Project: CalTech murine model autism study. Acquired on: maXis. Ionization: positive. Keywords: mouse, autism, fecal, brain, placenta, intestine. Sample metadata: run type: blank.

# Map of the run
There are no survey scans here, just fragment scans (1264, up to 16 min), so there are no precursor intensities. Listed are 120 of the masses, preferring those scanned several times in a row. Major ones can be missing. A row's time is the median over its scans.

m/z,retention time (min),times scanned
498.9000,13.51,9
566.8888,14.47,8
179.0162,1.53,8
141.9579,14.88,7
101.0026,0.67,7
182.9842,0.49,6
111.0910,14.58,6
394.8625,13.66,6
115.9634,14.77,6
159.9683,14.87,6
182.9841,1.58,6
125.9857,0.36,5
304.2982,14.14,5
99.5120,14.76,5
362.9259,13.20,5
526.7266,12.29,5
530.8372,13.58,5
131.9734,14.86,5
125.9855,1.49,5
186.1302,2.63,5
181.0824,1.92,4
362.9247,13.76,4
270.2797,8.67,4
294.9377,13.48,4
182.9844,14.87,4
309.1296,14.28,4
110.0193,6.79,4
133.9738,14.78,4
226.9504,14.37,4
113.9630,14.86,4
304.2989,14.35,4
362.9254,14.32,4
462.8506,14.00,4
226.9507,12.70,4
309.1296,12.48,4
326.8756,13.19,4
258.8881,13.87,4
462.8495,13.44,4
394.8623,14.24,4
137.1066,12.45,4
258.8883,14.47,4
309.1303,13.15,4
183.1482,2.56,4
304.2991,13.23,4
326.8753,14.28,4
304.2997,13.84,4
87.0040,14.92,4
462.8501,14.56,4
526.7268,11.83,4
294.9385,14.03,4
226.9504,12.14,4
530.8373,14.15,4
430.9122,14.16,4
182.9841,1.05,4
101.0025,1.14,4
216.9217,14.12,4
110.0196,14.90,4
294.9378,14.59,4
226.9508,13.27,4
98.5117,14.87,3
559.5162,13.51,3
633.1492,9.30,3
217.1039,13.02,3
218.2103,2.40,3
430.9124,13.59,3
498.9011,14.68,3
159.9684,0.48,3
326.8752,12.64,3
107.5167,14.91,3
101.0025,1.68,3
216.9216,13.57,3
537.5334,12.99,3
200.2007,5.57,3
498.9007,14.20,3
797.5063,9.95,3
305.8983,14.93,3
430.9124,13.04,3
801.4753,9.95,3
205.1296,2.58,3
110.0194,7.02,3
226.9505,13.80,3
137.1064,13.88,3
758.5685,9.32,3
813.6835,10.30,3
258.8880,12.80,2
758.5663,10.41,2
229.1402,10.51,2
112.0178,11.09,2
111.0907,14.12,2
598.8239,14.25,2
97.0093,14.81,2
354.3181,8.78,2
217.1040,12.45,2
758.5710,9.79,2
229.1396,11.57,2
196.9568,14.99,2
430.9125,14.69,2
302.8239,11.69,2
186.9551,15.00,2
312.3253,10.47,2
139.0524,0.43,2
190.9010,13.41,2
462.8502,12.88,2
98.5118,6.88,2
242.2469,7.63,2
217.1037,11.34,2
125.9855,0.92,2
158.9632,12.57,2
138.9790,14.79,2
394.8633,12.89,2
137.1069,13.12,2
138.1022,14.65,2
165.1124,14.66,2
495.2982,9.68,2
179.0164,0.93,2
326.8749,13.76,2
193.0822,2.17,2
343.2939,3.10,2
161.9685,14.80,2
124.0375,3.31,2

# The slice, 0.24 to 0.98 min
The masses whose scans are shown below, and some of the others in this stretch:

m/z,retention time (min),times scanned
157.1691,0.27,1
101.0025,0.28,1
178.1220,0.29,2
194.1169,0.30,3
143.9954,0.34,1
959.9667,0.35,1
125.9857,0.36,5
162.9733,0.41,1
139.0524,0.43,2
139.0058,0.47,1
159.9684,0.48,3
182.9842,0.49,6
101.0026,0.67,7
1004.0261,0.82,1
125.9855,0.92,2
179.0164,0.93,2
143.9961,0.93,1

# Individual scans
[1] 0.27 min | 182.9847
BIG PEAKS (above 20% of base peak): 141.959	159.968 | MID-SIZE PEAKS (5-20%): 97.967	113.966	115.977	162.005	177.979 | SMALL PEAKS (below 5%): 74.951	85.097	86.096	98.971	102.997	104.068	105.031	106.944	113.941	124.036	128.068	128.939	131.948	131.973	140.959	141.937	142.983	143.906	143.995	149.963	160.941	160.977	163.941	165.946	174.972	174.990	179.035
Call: Reads as inorganic or metal-containing ion. (p = 0.80)

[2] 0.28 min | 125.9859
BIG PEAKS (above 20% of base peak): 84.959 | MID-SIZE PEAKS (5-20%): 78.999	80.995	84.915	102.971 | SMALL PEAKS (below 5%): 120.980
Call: Reads as calcium adduct ion (CaC3H4NO2+). (p = 0.65)

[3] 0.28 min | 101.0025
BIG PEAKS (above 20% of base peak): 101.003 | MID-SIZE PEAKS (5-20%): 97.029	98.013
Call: Best ion formula, uncertain: C2H6NaOS+. Possibly formed in the source.

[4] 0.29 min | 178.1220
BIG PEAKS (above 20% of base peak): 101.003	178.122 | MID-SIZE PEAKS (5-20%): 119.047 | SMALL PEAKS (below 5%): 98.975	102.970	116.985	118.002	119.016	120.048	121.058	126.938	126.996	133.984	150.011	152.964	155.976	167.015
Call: Best ion formula, uncertain: C11H16NO+. A better scan would help confirm this.

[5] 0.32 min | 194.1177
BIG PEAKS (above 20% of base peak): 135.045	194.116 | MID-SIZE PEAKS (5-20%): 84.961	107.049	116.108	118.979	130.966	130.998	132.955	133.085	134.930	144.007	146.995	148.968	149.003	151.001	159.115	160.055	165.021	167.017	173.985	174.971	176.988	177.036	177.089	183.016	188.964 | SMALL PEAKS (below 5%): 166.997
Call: Best ion formula, uncertain: C11H16NO2+.

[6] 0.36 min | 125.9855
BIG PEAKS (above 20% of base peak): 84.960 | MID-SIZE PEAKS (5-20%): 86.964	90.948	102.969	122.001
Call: Reads as calcium adduct ion (CaC3H4NO2+). A better scan would help confirm this. (p = 0.84)

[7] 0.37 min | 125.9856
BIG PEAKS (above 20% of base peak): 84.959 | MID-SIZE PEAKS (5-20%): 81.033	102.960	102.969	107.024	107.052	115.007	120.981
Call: Reads as calcium adduct ion (CaC3H4NO2+). (p = 0.65)

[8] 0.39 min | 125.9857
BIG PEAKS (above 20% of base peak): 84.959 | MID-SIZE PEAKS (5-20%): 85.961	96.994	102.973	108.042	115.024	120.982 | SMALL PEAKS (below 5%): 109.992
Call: Reads as calcium adduct ion (CaC3H4NO2+). (p = 0.65)

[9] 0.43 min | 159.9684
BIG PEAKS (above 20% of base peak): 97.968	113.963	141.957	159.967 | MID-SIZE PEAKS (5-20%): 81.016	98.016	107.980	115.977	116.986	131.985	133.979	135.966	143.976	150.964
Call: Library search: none. Formula: undetermined. Mass differences fit H2O to 141.957, CO2 to 115.977, CH2O2 to 113.963.

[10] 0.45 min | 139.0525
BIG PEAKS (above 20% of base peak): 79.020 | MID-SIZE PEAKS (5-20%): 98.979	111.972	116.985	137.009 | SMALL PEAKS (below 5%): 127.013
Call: Best ion formula, uncertain: C3H11N2O2S+. A better scan would help confirm this. (p = 0.80).
Fragment ions:
- m/z 79.020 C2H7OS+ (CH4N2O lost)

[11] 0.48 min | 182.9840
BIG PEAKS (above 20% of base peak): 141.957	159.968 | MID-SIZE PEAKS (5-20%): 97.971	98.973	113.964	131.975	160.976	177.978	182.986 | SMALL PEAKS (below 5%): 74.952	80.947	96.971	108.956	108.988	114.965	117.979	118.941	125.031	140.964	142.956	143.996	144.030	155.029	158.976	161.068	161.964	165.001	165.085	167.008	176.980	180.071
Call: Reads as inorganic or metal-containing ion. (p = 0.80)

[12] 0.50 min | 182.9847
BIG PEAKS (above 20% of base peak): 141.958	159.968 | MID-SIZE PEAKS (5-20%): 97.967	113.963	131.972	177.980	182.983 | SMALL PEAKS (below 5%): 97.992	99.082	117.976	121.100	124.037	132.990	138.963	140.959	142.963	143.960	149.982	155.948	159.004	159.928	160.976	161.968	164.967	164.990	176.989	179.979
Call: Reads as inorganic or metal-containing ion. (p = 0.80)

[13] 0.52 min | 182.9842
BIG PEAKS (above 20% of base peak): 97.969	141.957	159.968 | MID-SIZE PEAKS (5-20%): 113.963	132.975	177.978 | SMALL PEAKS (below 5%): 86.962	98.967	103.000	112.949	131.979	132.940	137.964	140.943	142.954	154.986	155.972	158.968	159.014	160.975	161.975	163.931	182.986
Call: Reads as inorganic or metal-containing ion. (p = 0.80)

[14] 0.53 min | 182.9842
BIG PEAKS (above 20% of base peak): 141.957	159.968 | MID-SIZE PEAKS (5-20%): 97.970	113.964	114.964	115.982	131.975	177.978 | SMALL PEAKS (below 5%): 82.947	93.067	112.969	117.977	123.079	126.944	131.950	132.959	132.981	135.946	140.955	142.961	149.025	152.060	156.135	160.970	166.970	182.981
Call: Reads as inorganic or metal-containing ion. (p = 0.80)

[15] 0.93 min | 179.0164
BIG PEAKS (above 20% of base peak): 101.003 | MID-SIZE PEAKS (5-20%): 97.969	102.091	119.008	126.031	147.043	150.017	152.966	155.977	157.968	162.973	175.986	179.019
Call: Best ion formula, uncertain: C4H12NaO2S2+. A better scan would help confirm this. (p = 0.78).
Fragment ions:
- m/z 101.003 C2H6NaOS+ (C2H6OS lost)

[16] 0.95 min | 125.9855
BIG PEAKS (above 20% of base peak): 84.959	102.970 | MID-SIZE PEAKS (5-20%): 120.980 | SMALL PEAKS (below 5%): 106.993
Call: Reads as calcium adduct ion (CaC3H4NO2+). (p = 0.89)

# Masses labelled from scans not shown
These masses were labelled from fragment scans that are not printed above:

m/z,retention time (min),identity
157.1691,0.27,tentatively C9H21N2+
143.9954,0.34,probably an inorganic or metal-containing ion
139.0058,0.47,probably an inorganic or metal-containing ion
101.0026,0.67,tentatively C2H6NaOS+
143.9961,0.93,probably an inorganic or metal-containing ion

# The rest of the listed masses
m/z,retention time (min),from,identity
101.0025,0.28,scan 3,tentatively C2H6NaOS+
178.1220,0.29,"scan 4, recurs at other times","tentatively C11H16NO+ (perhaps background, or a peak's tail)"
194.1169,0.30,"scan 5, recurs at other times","tentatively C11H16NO2+ (perhaps background, or a peak's tail)"
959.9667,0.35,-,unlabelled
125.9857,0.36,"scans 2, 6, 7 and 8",probably a calcium adduct ion
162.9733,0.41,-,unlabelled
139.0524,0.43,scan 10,tentatively C3H11N2O2S+
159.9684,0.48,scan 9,unlabelled
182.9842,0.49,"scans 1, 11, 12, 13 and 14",probably an inorganic or metal-containing ion
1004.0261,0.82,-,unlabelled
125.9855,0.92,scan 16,probably a calcium adduct ion
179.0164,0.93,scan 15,tentatively C4H12NaO2S2+